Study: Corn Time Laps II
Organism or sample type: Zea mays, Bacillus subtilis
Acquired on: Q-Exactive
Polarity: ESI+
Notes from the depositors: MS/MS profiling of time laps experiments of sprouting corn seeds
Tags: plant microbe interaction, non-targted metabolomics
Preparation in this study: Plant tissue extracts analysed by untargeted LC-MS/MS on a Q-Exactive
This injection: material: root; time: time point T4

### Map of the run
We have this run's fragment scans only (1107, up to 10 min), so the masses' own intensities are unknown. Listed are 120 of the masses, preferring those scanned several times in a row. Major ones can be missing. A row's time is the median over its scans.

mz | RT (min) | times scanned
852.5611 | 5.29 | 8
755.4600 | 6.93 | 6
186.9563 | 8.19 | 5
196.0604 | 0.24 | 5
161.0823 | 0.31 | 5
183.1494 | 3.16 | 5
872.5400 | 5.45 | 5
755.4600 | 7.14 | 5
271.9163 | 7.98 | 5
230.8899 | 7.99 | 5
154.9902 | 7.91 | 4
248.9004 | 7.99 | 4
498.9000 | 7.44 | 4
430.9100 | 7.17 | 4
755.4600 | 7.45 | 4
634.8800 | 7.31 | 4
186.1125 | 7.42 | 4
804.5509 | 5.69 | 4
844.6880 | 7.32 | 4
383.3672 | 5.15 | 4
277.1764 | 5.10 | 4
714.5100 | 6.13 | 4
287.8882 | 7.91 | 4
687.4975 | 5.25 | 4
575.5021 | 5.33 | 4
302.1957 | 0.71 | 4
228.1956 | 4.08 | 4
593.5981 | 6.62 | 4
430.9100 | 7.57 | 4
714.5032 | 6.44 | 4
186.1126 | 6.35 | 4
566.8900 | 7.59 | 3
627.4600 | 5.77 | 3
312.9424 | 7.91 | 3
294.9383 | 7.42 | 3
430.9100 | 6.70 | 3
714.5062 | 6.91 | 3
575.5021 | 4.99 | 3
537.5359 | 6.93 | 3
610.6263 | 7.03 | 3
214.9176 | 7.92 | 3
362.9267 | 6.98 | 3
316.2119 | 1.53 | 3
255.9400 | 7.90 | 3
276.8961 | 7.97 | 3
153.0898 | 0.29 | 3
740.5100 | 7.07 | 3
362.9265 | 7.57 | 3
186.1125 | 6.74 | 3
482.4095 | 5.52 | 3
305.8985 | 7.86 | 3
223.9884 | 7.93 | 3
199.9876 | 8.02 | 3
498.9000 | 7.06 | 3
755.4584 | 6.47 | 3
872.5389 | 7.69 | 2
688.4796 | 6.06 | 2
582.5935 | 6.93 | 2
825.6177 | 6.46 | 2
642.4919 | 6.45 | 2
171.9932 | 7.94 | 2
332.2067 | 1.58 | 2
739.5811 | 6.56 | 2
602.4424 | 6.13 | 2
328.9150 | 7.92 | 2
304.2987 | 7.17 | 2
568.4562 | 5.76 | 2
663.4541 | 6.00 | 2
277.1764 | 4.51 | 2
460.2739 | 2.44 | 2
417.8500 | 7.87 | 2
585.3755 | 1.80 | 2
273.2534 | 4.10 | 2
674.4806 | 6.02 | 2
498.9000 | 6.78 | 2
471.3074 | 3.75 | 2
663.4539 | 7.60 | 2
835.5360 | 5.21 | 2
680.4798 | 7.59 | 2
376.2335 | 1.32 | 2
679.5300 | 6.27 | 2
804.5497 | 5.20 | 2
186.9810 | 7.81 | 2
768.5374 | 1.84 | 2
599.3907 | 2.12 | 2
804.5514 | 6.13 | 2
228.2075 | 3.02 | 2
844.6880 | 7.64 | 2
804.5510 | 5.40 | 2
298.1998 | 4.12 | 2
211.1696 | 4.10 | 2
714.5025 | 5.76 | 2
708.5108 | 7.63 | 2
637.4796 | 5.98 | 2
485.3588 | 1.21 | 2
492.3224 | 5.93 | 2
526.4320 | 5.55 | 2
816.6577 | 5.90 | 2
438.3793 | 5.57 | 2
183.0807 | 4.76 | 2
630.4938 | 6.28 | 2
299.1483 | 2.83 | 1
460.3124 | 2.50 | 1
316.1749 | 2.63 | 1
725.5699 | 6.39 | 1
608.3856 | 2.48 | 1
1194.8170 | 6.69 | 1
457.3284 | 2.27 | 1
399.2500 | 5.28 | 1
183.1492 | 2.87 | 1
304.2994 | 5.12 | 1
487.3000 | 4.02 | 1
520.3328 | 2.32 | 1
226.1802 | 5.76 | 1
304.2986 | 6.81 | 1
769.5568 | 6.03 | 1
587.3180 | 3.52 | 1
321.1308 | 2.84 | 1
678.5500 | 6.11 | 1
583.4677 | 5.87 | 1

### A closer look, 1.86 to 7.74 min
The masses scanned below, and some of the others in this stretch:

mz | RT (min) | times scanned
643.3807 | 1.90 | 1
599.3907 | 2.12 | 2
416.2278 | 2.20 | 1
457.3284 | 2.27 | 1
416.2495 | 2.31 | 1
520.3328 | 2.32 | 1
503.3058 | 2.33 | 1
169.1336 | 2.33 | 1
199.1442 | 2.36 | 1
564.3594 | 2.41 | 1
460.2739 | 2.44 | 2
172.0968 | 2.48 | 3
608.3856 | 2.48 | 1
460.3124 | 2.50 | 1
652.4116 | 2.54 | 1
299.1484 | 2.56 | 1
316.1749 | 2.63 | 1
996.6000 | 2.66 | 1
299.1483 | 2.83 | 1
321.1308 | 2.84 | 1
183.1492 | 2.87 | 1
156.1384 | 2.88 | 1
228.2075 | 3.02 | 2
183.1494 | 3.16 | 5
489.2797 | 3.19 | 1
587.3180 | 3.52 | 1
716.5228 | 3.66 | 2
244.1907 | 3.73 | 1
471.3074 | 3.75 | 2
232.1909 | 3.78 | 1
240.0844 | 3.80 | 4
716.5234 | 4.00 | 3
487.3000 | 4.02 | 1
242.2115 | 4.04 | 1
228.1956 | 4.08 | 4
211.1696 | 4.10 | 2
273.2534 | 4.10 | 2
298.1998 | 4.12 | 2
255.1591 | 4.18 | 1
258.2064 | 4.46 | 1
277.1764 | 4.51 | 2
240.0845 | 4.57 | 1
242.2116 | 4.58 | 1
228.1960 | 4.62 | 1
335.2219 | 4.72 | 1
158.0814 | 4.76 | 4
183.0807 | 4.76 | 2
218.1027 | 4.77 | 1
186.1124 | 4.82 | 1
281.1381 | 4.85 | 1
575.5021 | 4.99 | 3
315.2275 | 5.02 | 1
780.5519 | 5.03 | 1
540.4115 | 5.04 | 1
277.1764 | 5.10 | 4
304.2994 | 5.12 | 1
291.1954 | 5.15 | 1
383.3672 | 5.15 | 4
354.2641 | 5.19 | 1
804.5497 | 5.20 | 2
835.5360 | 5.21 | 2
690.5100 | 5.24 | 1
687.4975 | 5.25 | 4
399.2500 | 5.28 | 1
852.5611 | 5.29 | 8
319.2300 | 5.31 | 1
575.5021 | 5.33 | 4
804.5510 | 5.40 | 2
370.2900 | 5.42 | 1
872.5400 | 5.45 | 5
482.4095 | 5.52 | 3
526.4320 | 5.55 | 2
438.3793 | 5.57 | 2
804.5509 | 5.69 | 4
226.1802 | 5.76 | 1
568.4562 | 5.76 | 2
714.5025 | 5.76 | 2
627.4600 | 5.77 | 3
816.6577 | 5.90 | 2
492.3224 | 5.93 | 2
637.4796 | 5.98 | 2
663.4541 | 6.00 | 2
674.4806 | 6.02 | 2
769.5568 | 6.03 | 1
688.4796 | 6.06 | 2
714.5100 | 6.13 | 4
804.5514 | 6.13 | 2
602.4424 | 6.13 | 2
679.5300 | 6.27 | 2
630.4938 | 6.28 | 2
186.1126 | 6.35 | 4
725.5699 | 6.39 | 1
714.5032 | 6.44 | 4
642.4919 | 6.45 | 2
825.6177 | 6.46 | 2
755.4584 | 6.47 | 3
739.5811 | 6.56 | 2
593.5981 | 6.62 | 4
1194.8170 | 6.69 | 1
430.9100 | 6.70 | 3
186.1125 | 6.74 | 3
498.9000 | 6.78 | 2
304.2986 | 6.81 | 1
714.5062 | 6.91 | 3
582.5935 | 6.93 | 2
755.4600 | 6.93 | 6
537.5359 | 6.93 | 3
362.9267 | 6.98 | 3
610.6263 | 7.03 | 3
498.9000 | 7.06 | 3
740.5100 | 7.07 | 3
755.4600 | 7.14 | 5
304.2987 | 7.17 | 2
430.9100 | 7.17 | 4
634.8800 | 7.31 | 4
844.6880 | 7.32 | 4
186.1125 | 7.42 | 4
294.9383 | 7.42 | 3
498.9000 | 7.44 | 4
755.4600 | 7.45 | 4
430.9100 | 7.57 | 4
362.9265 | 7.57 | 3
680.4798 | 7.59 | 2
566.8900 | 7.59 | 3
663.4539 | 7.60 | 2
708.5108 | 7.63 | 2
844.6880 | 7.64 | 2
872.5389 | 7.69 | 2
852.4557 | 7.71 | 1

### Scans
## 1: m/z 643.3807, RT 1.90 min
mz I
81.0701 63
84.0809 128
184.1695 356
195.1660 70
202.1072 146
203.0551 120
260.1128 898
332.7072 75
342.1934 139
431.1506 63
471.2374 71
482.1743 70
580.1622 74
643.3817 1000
Small ions: 84.0809 C5H10N+, 81.0701 C6H9+. Formula: undetermined. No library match.

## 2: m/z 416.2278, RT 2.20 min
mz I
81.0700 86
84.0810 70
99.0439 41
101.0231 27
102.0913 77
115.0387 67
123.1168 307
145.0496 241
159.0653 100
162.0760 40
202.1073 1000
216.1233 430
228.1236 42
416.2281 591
C20H34NO8+; most likely C20H33NO8 as [M+H]+. No structure assigned. Estimated probability 0.94.
Peaks:
81.0700: C6H9+
84.0810: C5H10N+
99.0439: C5H7O2+
102.0913: C5H12NO+
115.0387: C5H7O3+
123.1168: C9H15+
145.0496: C6H9O4+
159.0653: C7H11O4+
162.0760: C6H12NO4+
202.1073: C9H16NO4+
216.1233: C10H18NO4+
228.1236: C11H18NO4+
416.2281: C20H34NO8+ precursor

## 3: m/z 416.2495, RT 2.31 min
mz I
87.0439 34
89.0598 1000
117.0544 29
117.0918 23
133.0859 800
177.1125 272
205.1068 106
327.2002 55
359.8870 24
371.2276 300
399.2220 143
C17H38NO10+; most likely C17H34O10 as [M+NH4]+. No structure assigned. Estimated probability 0.93.
Peaks:
89.0598: C4H9O2+
133.0859: C6H13O3+
177.1125: C8H17O4+
205.1068: C9H17O5+
327.2002: C14H31O8+
371.2276: C16H35O9+
399.2220: C17H35O10+
Structure candidates for C17H34O10 [M+NH4]+, most likely first:
O=COCCOCCOCCOCCOCCOCCOCCOCCO (in silico) 0.20
not listed 0.80

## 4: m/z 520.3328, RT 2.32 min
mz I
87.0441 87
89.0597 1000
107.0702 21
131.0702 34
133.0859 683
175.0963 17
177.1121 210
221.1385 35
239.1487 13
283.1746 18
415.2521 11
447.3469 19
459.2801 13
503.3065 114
undecaethylene glycol, C22H46O12, [M+NH4]+, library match (level 2). SMILES OCCOCCOCCOCCOCCOCCOCCOCCOCCOCCOCCO. Belongs to Organic oxygen compounds / Organooxygen compounds.
Peaks:
87.0441: C4H7O2+
89.0597: C4H9O2+ (piece *CCOCCO)
131.0702: C6H11O3+
133.0859: C6H13O3+ (piece *CCOCCOCCO)
175.0963: C8H15O4+
177.1121: C8H17O4+ (piece *CCOCCOCCOCCO)
221.1385: C10H21O5+ (piece *CCOCCOCCOCCOCCO)
503.3065: C22H47O12+

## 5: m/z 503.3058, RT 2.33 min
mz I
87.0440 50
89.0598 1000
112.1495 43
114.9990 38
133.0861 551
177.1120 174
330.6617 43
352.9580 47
Elutes with scan 4, and the two masses fit one molecule, C22H46O12, as [M+NH4]+ there and [M+H]+ here. undecaethylene glycol, OCCOCCOCCOCCOCCOCCOCCOCCOCCOCCOCCO; C22H46O12, [M+H]+. No standard was run. Estimated probability 0.94. Class: Organooxygen compounds.
Peaks:
87.0440: C4H7O2+
89.0598: C4H9O2+ (piece *CCOCCO)
133.0861: C6H13O3+ (piece *CCOCCOCCO)
177.1120: C8H17O4+ (piece *CCOCCOCCOCCO)
Structure candidates for C22H46O12 [M+H]+, most likely first:
undecaethylene glycol, OCCOCCOCCOCCOCCOCCOCCOCCOCCOCCOCCO 0.94
not listed 0.06

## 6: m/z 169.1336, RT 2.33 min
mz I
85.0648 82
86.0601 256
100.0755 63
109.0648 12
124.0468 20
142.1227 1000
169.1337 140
C9H17N2O+; most likely C9H16N2O as [M+H]+. No structure assigned. Estimated probability 0.94.
Peaks:
85.0648: C5H9O+
86.0601: C4H8NO+
100.0755: C5H10NO+
142.1227: C8H16NO+
169.1337: C9H17N2O+ precursor
Structure candidates for C9H16N2O [M+H]+, most likely first:
4-butylmorpholine-3-carbonitrile, CCCCN1CCOCC1C#N 0.30
not listed 0.70

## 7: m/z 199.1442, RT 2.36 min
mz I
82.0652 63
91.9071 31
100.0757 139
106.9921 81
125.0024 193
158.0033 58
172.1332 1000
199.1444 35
The ion is C10H19N2O2+. Estimated probability 0.96.
Peaks:
82.0652: C5H8N+
100.0757: C5H10NO+
172.1332: C9H18NO2+
199.1444: C10H19N2O2+ precursor

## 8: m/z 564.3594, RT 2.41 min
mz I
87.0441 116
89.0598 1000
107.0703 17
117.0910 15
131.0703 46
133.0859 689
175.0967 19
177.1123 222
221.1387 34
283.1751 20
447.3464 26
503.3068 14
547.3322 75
Level 2: dodecaethylene glycol | C24H50O13 | [M+NH4]+ | OCCOCCOCCOCCOCCOCCOCCOCCOCCOCCOCCOCCO. (Organic oxygen compounds > Organooxygen compounds).
Peaks:
87.0441: C4H7O2+
89.0598: C4H9O2+ (piece *CCOCCO)
117.0910: C6H13O2+
131.0703: C6H11O3+
133.0859: C6H13O3+ (piece *CCOCCOCCO)
175.0967: C8H15O4+
177.1123: C8H17O4+ (piece *CCOCCOCCOCCO)
221.1387: C10H21O5+ (piece *CCOCCOCCOCCOCCO)
503.3068: C22H47O12+ (piece *OCCOCCOCCOCCOCCOCCOCCOCCOCCOCCOCCO)
547.3322: C24H51O13+

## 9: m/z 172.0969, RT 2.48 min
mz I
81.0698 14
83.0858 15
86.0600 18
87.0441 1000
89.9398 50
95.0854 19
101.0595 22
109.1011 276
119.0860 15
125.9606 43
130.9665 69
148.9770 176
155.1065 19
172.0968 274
The ion is C8H14NO3+. May be an in-source fragment. Estimated probability 0.96.
Peaks:
87.0441: C4H7O2+
172.0968: C8H14NO3+ precursor

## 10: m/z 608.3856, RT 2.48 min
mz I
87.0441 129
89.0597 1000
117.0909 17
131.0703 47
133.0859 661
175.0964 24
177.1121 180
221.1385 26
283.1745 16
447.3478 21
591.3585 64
Tentative: HO-PEG13-OH (C26H54O14, [M+NH4]+), OCCOCCOCCOCCOCCOCCOCCOCCOCCOCCOCCOCCOCCO, or a close isomer.
Peaks:
87.0441: C4H7O2+
89.0597: C4H9O2+
117.0909: C6H13O2+
133.0859: C6H13O3+
177.1121: C8H17O4+
221.1385: C10H21O5+

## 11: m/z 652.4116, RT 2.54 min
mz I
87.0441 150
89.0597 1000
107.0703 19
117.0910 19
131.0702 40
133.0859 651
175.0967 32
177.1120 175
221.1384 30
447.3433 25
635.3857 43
[M+NH4]+ of C28H58O15. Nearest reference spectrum HO-PEG14-OH, OCCOCCOCCOCCOCCOCCOCCOCCOCCOCCOCCOCCOCCOCCO; the fit is partial, so an isomer is as likely.
Peaks:
87.0441: C4H7O2+
89.0597: C4H9O2+
117.0910: C6H13O2+
131.0702: C6H11O3+
133.0859: C6H13O3+
175.0967: C8H15O4+
177.1120: C8H17O4+
221.1384: C10H21O5+
635.3857: C28H59O15+

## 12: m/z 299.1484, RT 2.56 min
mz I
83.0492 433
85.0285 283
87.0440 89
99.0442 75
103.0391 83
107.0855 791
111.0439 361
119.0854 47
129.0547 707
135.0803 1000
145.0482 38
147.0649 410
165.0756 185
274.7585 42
C15H23O6+; most likely C15H22O6 as [M+H]+. No structure assigned. Estimated probability 0.98.
Peaks:
83.0492: C5H7O+
85.0285: C4H5O2+
87.0440: C4H7O2+
99.0442: C5H7O2+
103.0391: C4H7O3+
107.0855: C8H11+
111.0439: C6H7O2+
119.0854: C9H11+
129.0547: C6H9O3+
135.0803: C9H11O+
147.0649: C6H11O4+
165.0756: C6H13O5+
Structure candidates for C15H22O6 [M+H]+, most likely first:
Cc1ccc(C2OCC(O)C(C(O)C(O)CO)O2)cc1C 0.17
Cc1ccc(C2OC(CO)C(O)C(C(O)CO)O2)cc1C 0.08
Cc1ccc(C2OCC(O)C(C(O)C(O)CO)O2)c(C)c1 0.06
not listed 0.69

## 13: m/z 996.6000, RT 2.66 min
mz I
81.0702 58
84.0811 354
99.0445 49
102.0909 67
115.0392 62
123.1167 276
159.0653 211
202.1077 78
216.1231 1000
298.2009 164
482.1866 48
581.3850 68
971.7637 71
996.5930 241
Small ions: 123.1167 C9H15+, 115.0392 C5H7O3+, 84.0811 C5H10N+, 81.0702 C6H9+. Possible markers: 84.0811 (lysine or pipecolate immonium). Formula: undetermined. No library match.

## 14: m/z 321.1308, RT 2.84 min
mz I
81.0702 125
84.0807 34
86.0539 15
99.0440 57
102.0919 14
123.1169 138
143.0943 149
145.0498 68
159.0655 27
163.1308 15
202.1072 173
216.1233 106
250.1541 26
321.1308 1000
Small ions: 123.1169 C9H15+, 102.0919 C5H12NO+, 99.0440 C5H7O2+, 84.0807 C5H10N+, 81.0702 C6H9+. Possible markers: 84.0807 (lysine or pipecolate immonium). Formula: undetermined. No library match.

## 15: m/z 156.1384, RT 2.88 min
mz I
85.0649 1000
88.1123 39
The ion is C9H18NO+. Estimated probability 0.99.
Peaks:
85.0649: C5H9O+

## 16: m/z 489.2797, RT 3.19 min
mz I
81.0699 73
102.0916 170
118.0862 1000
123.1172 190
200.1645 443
Small ions: 123.1172 C9H15+, 118.0862 C5H12NO2+, 102.0916 C5H12NO+, 81.0699 C6H9+. Tentative formulas, best first: C23H41N2O9+, score 0.31. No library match.

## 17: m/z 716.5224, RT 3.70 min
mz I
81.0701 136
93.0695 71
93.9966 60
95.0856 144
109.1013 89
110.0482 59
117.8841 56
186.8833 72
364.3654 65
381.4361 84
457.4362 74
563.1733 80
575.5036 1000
phosphatidylethanolamine; PE 34:2; C39H74NO8P; [M+H]+. Only the total of carbons and double bonds is known.
Peaks:
81.0701: C6H9+
93.0695: C7H9+
95.0856: C7H11+
109.1013: C8H13+
575.5036: C37H67O4+

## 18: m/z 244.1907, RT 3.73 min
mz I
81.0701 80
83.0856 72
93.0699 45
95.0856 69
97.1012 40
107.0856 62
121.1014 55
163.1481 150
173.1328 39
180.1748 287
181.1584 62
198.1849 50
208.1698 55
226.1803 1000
C13H26NO3+; most likely C13H25NO3 as [M+H]+. No structure assigned. Estimated probability 0.99. Class: Fatty Acyls.
Peaks:
81.0701: C6H9+
83.0856: C6H11+
93.0699: C7H9+
95.0856: C7H11+
97.1012: C7H13+
107.0856: C8H11+
121.1014: C9H13+
163.1481: C12H19+
180.1748: C12H22N+
181.1584: C12H21O+
198.1849: C12H24NO+
208.1698: C13H22NO+
226.1803: C13H24NO2+
Structure candidates for C13H25NO3 [M+H]+, most likely first:
13-amino-13-oxotridecanoic acid, NC(=O)CCCCCCCCCCCC(=O)O (in silico) 0.21
not listed 0.79

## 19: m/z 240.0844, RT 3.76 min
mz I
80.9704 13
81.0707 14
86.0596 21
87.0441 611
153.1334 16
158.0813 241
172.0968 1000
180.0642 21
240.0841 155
C9H15NNaO5+; most likely C9H15NO5 as [M+Na]+. No structure assigned. Estimated probability 0.92. Class: Carboxylic acids and derivatives. Another ion of the same compound would help confirm this.
Peaks:
87.0441: C4H7O2+
158.0813: C7H12NO3+
172.0968: C8H14NO3+
240.0841: C9H15NNaO5+ precursor

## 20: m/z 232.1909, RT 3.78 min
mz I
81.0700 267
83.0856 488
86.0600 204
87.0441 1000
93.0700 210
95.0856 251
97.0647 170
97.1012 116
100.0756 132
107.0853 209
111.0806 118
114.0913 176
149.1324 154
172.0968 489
Best ion formula, uncertain: C12H26NO3+. Estimated probability 0.68.
Peaks:
81.0700: C6H9+
83.0856: C6H11+
86.0600: C4H8NO+
87.0441: C4H7O2+
93.0700: C7H9+
95.0856: C7H11+
97.0647: C6H9O+
97.1012: C7H13+
100.0756: C5H10NO+
107.0853: C8H11+
111.0806: C7H11O+
114.0913: C6H12NO+
149.1324: C11H17+

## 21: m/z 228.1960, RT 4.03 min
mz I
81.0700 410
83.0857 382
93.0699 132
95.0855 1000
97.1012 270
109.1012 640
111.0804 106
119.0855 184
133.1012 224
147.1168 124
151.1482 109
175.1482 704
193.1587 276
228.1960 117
The ion is C13H26NO2+. Estimated probability 1.00. Class: Fatty Acyls.
Peaks:
81.0700: C6H9+
83.0857: C6H11+
93.0699: C7H9+
95.0855: C7H11+
97.1012: C7H13+
109.1012: C8H13+
111.0804: C7H11O+
119.0855: C9H11+
133.1012: C10H13+
147.1168: C11H15+
151.1482: C11H19+
175.1482: C13H19+
193.1587: C13H21O+
228.1960: C13H26NO2+ precursor

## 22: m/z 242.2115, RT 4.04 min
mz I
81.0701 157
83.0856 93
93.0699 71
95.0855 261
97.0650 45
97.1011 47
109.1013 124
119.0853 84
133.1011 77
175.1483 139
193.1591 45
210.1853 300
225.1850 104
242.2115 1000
The ion is C14H28NO2+. Estimated probability 1.00.
Peaks:
81.0701: C6H9+
83.0856: C6H11+
93.0699: C7H9+
95.0855: C7H11+
97.0650: C6H9O+
97.1011: C7H13+
109.1013: C8H13+
119.0853: C9H11+
133.1011: C10H13+
175.1483: C13H19+
193.1591: C13H21O+
210.1853: C13H24NO+
225.1850: C14H25O2+
242.2115: C14H28NO2+ precursor

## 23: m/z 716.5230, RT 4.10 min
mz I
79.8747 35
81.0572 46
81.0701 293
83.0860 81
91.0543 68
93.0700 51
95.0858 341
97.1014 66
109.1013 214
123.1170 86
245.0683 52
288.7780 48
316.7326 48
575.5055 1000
[M+H]+ of PE 34:2, C39H74NO8P (rule-based lipid annotation).
Peaks:
81.0701: C6H9+
83.0860: C6H11+
91.0543: C7H7+
93.0700: C7H9+
95.0858: C7H11+
97.1014: C7H13+
109.1013: C8H13+
123.1170: C9H15+
575.5055: C37H67O4+

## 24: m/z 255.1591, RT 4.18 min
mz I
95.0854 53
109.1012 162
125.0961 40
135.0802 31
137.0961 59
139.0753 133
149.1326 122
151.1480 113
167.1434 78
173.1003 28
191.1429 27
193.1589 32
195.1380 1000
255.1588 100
C14H23O4+; most likely C14H22O4 as [M+H]+. No structure assigned. Estimated probability 0.91.
Peaks:
95.0854: C7H11+
109.1012: C8H13+
125.0961: C8H13O+
137.0961: C9H13O+
139.0753: C8H11O2+
149.1326: C11H17+
151.1480: C11H19+
167.1434: C11H19O+
195.1380: C12H19O2+
255.1588: C14H23O4+ precursor

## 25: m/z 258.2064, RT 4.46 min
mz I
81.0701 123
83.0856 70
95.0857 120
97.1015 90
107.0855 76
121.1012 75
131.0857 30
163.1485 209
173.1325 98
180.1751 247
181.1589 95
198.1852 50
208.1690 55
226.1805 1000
The ion is C14H28NO3+. Estimated probability 1.00. Class: Fatty Acyls.
Peaks:
81.0701: C6H9+
83.0856: C6H11+
95.0857: C7H11+
97.1015: C7H13+
107.0855: C8H11+
121.1012: C9H13+
163.1485: C12H19+
173.1325: C13H17+
180.1751: C12H22N+
181.1589: C12H21O+
198.1852: C12H24NO+
208.1690: C13H22NO+
226.1805: C13H24NO2+

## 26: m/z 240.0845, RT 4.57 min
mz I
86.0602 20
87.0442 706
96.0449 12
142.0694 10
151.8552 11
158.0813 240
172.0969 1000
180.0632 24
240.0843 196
C9H15NNaO5+; most likely C9H15NO5 as [M+Na]+. No structure assigned. Estimated probability 0.92. Class: Carboxylic acids and derivatives. Another ion of the same compound would help confirm this.
Peaks:
87.0442: C4H7O2+
158.0813: C7H12NO3+
172.0969: C8H14NO3+
240.0843: C9H15NNaO5+ precursor

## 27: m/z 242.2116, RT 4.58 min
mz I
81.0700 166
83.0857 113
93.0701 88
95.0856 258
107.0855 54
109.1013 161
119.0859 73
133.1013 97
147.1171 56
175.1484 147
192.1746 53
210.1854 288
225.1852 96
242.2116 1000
The ion is C14H28NO2+. Estimated probability 1.00.
Peaks:
81.0700: C6H9+
83.0857: C6H11+
93.0701: C7H9+
95.0856: C7H11+
107.0855: C8H11+
109.1013: C8H13+
119.0859: C9H11+
133.1013: C10H13+
147.1171: C11H15+
175.1484: C13H19+
192.1746: C13H22N+
210.1854: C13H24NO+
225.1852: C14H25O2+
242.2116: C14H28NO2+ precursor

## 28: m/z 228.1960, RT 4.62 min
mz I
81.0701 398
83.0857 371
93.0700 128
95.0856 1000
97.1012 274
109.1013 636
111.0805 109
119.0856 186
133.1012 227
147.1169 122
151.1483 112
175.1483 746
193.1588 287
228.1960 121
The ion is C13H26NO2+. Estimated probability 1.00. Class: Fatty Acyls.
Peaks:
81.0701: C6H9+
83.0857: C6H11+
93.0700: C7H9+
95.0856: C7H11+
97.1012: C7H13+
109.1013: C8H13+
111.0805: C7H11O+
119.0856: C9H11+
133.1012: C10H13+
147.1169: C11H15+
151.1483: C11H19+
175.1483: C13H19+
193.1588: C13H21O+
228.1960: C13H26NO2+ precursor

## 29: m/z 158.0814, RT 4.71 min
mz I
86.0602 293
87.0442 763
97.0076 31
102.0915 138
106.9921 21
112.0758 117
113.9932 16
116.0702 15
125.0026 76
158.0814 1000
The ion is C7H12NO3+. Estimated probability 0.98.
Peaks:
86.0602: C4H8NO+
87.0442: C4H7O2+
102.0915: C5H12NO+
112.0758: C6H10NO+
158.0814: C7H12NO3+ precursor

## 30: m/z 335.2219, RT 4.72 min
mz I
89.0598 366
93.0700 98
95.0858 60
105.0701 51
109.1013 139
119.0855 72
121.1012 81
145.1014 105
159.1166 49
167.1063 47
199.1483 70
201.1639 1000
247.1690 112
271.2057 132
C20H31O4+; most likely C20H30O4 as [M+H]+. No structure assigned. Estimated probability 0.96.
Peaks:
93.0700: C7H9+
95.0858: C7H11+
105.0701: C8H9+
109.1013: C8H13+
119.0855: C9H11+
121.1012: C9H13+
145.1014: C11H13+
159.1166: C12H15+
167.1063: C10H15O2+
199.1483: C15H19+
201.1639: C15H21+
247.1690: C16H23O2+
271.2057: C19H27O+
Structure candidates for C20H30O4 [M+H]+, most likely first:
CC(C)C1(O)C=C2C(=O)CC3C(C)(C(=O)O)CCCC3(C)C2CC1 0.08
CC1(C(=O)O)CCCC2(C)C3CC4OC(C)(C)C4(O)C=C3CCC12 0.04
not listed 0.88

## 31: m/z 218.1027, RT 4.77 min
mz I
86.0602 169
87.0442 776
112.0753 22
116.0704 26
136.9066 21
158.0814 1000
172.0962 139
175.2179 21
C9H16NO5+; most likely C9H15NO5 as [M+H]+. No structure assigned. Estimated probability 0.96. Class: Carboxylic acids and derivatives.
Peaks:
86.0602: C4H8NO+
87.0442: C4H7O2+
158.0814: C7H12NO3+
172.0962: C8H14NO3+

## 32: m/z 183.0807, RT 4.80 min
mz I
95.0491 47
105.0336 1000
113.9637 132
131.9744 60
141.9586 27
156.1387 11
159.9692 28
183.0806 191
Benzophenone, O=C(c1ccccc1)c1ccccc1; C13H10O, [M+H]+. No standard was run. Estimated probability 0.94. Class: Benzene and substituted derivatives.
Peaks:
95.0491: C6H7O+
105.0336: C7H5O+ benzoyl
183.0806: C13H11O+ precursor
Structure candidates for C13H10O [M+H]+, most likely first:
Benzophenone, O=C(c1ccccc1)c1ccccc1 0.94
not listed 0.06

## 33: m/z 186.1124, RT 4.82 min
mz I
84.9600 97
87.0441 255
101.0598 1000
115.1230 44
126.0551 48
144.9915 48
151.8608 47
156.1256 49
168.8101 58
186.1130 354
The ion is C9H16NO3+. Estimated probability 0.99.
Peaks:
87.0441: C4H7O2+
101.0598: C5H9O2+
126.0551: C6H8NO2+
186.1130: C9H16NO3+ precursor

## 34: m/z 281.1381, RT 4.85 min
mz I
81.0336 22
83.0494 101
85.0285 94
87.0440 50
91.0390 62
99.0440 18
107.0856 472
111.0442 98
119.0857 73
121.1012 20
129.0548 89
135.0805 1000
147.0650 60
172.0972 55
The ion is C15H21O5+. Estimated probability 0.99.
Peaks:
83.0494: C5H7O+
85.0285: C4H5O2+
87.0440: C4H7O2+
91.0390: C3H7O3+
107.0856: C8H11+
111.0442: C6H7O2+
119.0857: C9H11+
129.0548: C6H9O3+
135.0805: C9H11O+
147.0650: C6H11O4+
Structure candidates for C15H22O6 [M+H-H2O]+, most likely first:
Cc1ccc(C2OC(CO)C(O)C(C(O)CO)O2)cc1C 0.09
Cc1ccc(C2OCC(O)C(C(O)C(O)CO)O2)c(C)c1 0.05
not listed 0.86

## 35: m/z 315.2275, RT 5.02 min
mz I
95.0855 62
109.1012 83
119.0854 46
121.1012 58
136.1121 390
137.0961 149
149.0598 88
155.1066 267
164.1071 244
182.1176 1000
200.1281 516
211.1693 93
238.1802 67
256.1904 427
The ion is C16H31N2O4+. Estimated probability 1.00.
Peaks:
95.0855: C7H11+
109.1012: C8H13+
119.0854: C9H11+
121.1012: C9H13+
136.1121: C9H14N+
137.0961: C9H13O+
149.0598: C9H9O2+
155.1066: C9H15O2+
164.1071: C10H14NO+
182.1176: C10H16NO2+
200.1281: C10H18NO3+
211.1693: C13H23O2+
238.1802: C14H24NO2+
256.1904: C14H26NO3+

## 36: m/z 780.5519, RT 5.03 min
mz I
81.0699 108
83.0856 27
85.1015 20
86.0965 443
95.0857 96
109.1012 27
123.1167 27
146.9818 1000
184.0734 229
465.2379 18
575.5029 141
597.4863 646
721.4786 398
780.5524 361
C42H80NNaO8P+; most likely C42H80NO8P as [M+Na]+. No structure assigned. Estimated probability 0.99. Class: Glycerophospholipids.
Peaks:
81.0699: C6H9+
86.0965: C5H12N+
95.0857: C7H11+
146.9818: C2H5NaO4P+
721.4786: C39H71NaO8P+
780.5524: C42H80NNaO8P+ precursor

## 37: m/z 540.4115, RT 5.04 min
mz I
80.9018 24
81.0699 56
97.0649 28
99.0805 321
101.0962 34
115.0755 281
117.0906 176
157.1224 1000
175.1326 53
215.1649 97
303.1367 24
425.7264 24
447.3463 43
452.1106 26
C27H58NO9+; most likely C27H54O9 as [M+NH4]+. No structure assigned. Estimated probability 0.97. Class: Organooxygen compounds.
Peaks:
81.0699: C6H9+
99.0805: C6H11O+
115.0755: C6H11O2+
117.0906: C6H13O2+
157.1224: C9H17O2+
175.1326: C9H19O3+
215.1649: C12H23O3+
Structure candidates for C27H54O9 [M+NH4]+, most likely first:
C=CCOCC(C)OCC(C)OCC(C)OCC(C)OCC(C)OCC(C)OCC(C)OCC(C)O (in silico) 0.20
not listed 0.80

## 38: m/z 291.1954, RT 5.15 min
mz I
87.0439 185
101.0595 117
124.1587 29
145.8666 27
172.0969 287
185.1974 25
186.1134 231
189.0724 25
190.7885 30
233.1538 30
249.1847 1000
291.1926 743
Neutral losses: C2H2O to 249.1847. Tentative formulas, best first: C18H27O3+, score 0.57. The first would be C18H26O3 as [M+H]+. Under C18H27O3+: peaks explained: 249.1847 C16H25O2+, 101.0595 C5H9O2+, 87.0439 C4H7O2+. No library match.

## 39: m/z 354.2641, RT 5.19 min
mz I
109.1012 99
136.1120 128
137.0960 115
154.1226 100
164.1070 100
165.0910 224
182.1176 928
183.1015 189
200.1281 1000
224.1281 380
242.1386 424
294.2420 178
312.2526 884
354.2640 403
The ion is C20H36NO4+. Estimated probability 1.00.
Peaks:
109.1012: C8H13+
136.1120: C9H14N+
137.0960: C9H13O+
154.1226: C9H16NO+
164.1070: C10H14NO+
165.0910: C10H13O2+
182.1176: C10H16NO2+
183.1015: C10H15O3+
200.1281: C10H18NO3+
224.1281: C12H18NO3+
242.1386: C12H20NO4+
294.2420: C18H32NO2+
312.2526: C18H34NO3+
354.2640: C20H36NO4+ precursor

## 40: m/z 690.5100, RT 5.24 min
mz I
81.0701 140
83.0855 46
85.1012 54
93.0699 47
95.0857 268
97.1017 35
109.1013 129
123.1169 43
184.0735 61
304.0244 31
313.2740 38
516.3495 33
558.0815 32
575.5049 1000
The ion is C37H73NO8P+. Estimated probability 1.00. Class: Glycerophospholipids.
Peaks:
81.0701: C6H9+
83.0855: C6H11+
85.1012: C6H13+
93.0699: C7H9+
95.0857: C7H11+
109.1013: C8H13+
123.1169: C9H15+
184.0735: C5H15NO4P+

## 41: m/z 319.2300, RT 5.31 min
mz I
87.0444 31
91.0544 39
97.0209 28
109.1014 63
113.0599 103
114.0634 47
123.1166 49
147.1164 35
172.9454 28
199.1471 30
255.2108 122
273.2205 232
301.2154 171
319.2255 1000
Small ions: 113.0599 C6H9O2+, 109.1014 C8H13+, 91.0544 C7H7+, 87.0444 C4H7O2+. Possible markers: 91.0544 (benzyl or tropylium). Formula: undetermined. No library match.

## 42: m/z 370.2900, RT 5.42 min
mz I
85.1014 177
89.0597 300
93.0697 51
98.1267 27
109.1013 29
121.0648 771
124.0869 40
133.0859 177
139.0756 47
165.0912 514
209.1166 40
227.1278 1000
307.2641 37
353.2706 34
Small ions: 133.0859 C6H13O3+, 121.0648 C8H9O+, 93.0697 C7H9+, 89.0597 C4H9O2+, 85.1014 C6H13+. Possible markers: 133.0859 (polyethylene glycol unit), 89.0597 (polyethylene glycol unit). Formula: undetermined. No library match.

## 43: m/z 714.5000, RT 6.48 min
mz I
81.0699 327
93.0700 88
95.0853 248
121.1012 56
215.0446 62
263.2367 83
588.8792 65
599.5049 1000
Small ions: 121.1012 C9H13+, 95.0853 C7H11+, 93.0700 C7H9+, 81.0699 C6H9+. Formula: undetermined. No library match.

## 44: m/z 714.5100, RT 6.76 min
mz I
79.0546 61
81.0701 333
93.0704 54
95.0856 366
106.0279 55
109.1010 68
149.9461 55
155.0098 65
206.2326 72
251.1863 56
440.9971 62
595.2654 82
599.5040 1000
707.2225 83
Best ion formula, uncertain: C39H73NO8P+. This scan alone may not settle the call. Estimated probability 0.70.
Peaks:
79.0546: C6H7+
81.0701: C6H9+
93.0704: C7H9+
95.0856: C7H11+
109.1010: C8H13+
155.0098: C3H8O5P+
251.1863: C12H27O5+

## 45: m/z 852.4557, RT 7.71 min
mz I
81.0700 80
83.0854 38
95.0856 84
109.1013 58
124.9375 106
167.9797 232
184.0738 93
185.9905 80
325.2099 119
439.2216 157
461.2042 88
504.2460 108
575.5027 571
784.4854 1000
Small ions: 109.1013 C8H13+, 95.0856 C7H11+, 81.0700 C6H9+. Formula: undetermined. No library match.

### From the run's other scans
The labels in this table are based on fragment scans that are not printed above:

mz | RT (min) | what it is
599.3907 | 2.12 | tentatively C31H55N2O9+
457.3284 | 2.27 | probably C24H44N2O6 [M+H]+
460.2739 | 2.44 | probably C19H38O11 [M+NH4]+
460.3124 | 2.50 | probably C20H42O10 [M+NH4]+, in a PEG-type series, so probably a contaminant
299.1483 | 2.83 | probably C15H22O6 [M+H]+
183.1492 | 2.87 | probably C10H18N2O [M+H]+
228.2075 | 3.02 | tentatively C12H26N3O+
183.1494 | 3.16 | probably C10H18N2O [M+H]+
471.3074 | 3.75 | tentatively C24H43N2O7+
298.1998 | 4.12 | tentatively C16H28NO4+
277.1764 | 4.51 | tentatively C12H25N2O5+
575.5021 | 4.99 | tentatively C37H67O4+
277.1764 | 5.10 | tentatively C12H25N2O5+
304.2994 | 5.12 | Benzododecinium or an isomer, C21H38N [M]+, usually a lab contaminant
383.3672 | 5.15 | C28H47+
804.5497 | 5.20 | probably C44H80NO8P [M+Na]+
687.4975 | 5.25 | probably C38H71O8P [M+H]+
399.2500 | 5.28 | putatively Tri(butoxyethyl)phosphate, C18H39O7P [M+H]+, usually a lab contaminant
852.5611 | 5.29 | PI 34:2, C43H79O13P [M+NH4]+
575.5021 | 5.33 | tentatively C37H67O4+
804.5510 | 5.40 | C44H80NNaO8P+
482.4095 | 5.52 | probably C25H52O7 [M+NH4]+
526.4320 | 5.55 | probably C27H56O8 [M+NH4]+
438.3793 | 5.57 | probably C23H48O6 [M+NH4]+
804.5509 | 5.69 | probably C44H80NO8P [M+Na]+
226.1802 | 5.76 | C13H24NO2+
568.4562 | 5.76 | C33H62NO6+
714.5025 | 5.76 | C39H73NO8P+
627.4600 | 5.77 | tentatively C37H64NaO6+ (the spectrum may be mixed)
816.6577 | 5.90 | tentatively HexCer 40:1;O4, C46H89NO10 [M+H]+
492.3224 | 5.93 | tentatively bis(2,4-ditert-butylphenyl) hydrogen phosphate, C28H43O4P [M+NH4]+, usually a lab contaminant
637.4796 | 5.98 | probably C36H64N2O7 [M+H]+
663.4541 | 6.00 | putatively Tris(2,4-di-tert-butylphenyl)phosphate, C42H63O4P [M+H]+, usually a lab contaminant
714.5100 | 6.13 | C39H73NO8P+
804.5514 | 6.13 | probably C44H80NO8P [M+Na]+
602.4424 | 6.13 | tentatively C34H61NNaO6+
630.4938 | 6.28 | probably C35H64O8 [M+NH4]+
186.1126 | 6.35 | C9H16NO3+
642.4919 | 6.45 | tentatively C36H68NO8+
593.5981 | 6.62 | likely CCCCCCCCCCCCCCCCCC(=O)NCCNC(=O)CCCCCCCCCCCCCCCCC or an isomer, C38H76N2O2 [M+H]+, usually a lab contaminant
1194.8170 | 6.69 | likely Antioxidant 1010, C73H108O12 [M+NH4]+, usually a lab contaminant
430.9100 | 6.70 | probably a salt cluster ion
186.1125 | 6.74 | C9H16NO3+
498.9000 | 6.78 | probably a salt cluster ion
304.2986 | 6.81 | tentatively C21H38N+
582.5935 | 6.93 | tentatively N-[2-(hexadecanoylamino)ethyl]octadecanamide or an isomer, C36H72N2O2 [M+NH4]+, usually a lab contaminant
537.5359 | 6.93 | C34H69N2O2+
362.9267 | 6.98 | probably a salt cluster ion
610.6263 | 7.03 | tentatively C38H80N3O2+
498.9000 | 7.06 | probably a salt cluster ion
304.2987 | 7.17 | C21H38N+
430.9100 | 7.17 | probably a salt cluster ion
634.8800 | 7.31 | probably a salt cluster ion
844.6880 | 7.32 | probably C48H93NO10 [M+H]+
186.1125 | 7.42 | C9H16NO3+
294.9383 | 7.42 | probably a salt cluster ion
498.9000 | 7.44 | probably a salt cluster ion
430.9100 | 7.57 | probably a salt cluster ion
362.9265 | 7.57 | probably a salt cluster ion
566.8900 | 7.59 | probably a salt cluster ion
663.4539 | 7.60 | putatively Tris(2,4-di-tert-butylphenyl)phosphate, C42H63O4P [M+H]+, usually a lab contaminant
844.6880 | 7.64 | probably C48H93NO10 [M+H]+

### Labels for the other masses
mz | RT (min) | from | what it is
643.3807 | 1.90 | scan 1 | unknown
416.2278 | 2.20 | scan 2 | probably C20H33NO8 [M+H]+
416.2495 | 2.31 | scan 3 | probably C17H34O10 [M+NH4]+
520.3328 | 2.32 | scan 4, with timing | probably [M+NH4]+ of the molecule that gives 503.3058 (undecaethylene glycol), usually a lab contaminant
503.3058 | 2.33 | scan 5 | undecaethylene glycol, C22H46O12 [M+H]+, usually a lab contaminant
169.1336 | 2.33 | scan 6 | probably C9H16N2O [M+H]+
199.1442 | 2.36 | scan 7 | C10H19N2O2+
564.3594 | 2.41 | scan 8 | putatively dodecaethylene glycol, C24H50O13 [M+NH4]+, usually a lab contaminant
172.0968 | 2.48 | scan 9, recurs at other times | probably C8H14NO3+ (perhaps background, or a peak's tail)
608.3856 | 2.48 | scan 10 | tentatively HO-PEG13-OH or an isomer, C26H54O14 [M+NH4]+, usually a lab contaminant
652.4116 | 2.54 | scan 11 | tentatively HO-PEG14-OH or an isomer, C28H58O15 [M+NH4]+, usually a lab contaminant
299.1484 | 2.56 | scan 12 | probably C15H22O6 [M+H]+
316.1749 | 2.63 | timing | probably [M+NH4]+ of the molecule that gives 299.1484 (C15H22O6)
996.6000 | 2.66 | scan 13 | unknown
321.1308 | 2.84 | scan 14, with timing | probably [M+Na]+ of the molecule that gives 299.1483 (C15H22O6)
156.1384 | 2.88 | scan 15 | C9H18NO+
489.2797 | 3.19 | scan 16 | unknown
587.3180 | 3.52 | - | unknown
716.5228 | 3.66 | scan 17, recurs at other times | PE 34:2, C39H74NO8P [M+H]+ (perhaps background, or a peak's tail)
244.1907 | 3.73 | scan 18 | probably C13H25NO3 [M+H]+
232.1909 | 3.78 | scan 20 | tentatively C12H26NO3+
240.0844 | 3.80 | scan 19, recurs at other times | probably C9H15NO5 [M+Na]+ (perhaps background, or a peak's tail)
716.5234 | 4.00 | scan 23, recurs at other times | PE 34:2, C39H74NO8P [M+H]+ (perhaps background, or a peak's tail)
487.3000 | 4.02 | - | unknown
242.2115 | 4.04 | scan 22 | C14H28NO2+
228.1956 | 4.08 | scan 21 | C13H26NO2+
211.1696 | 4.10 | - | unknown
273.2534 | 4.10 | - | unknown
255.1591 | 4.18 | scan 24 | probably C14H22O4 [M+H]+
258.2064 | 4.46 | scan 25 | C14H28NO3+
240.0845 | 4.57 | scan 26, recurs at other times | probably C9H15NO5 [M+Na]+ (perhaps background, or a peak's tail)
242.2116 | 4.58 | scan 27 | C14H28NO2+
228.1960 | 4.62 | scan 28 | C13H26NO2+
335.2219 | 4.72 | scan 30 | probably C20H30O4 [M+H]+
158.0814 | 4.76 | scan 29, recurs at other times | C7H12NO3+ (perhaps background, or a peak's tail)
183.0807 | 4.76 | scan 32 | Benzophenone, C13H10O [M+H]+, usually a lab contaminant
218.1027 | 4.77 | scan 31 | probably C9H15NO5 [M+H]+
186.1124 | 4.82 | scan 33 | C9H16NO3+
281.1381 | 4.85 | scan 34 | C15H21O5+
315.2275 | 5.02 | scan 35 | C16H31N2O4+
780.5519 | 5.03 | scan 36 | probably C42H80NO8P [M+Na]+
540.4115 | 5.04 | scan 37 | probably C27H54O9 [M+NH4]+
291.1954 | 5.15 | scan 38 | unknown
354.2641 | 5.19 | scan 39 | C20H36NO4+
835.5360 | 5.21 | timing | probably [M+H]+ of the molecule that gives 852.5611 (PI 34:2)
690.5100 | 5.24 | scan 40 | C37H73NO8P+
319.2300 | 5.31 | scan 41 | unknown
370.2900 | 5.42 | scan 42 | unknown
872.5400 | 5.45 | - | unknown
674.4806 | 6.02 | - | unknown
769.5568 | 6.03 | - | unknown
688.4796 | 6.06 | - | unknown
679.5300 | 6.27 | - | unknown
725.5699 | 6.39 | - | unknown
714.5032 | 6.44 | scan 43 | unknown
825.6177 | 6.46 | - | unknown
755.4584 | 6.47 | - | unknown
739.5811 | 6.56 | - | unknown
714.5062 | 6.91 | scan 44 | tentatively C39H73NO8P+
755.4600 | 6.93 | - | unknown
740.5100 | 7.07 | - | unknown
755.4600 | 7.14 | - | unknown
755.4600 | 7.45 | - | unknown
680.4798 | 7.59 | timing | probably [M+NH4]+ of the molecule that gives 663.4539 (putatively Tris(2,4-di-tert-butylphenyl)phosphate), usually a lab contaminant
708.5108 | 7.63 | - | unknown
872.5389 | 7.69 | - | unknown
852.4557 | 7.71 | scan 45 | unknown

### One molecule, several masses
- At 2.33 min, 2 masses probably come from one molecule, undecaethylene glycol (C22H46O12), usually a lab contaminant: 503.3058 [M+H]+ and 520.3328 [M+NH4]+.
- At 2.56 min, 2 masses probably come from one molecule, C15H22O6: 299.1484 [M+H]+ and 316.1749 [M+NH4]+.
- At 2.83 min, 2 masses probably come from one molecule, C15H22O6: 299.1483 [M+H]+ and 321.1308 [M+Na]+.
- At 5.29 min, 2 masses probably come from one molecule, PI 34:2 (C43H79O13P): 852.5611 [M+NH4]+ and 835.5360 [M+H]+.
- At 7.60 min, 2 masses probably come from one molecule, putatively Tris(2,4-di-tert-butylphenyl)phosphate (C42H63O4P), usually a lab contaminant: 663.4539 [M+H]+ and 680.4798 [M+NH4]+.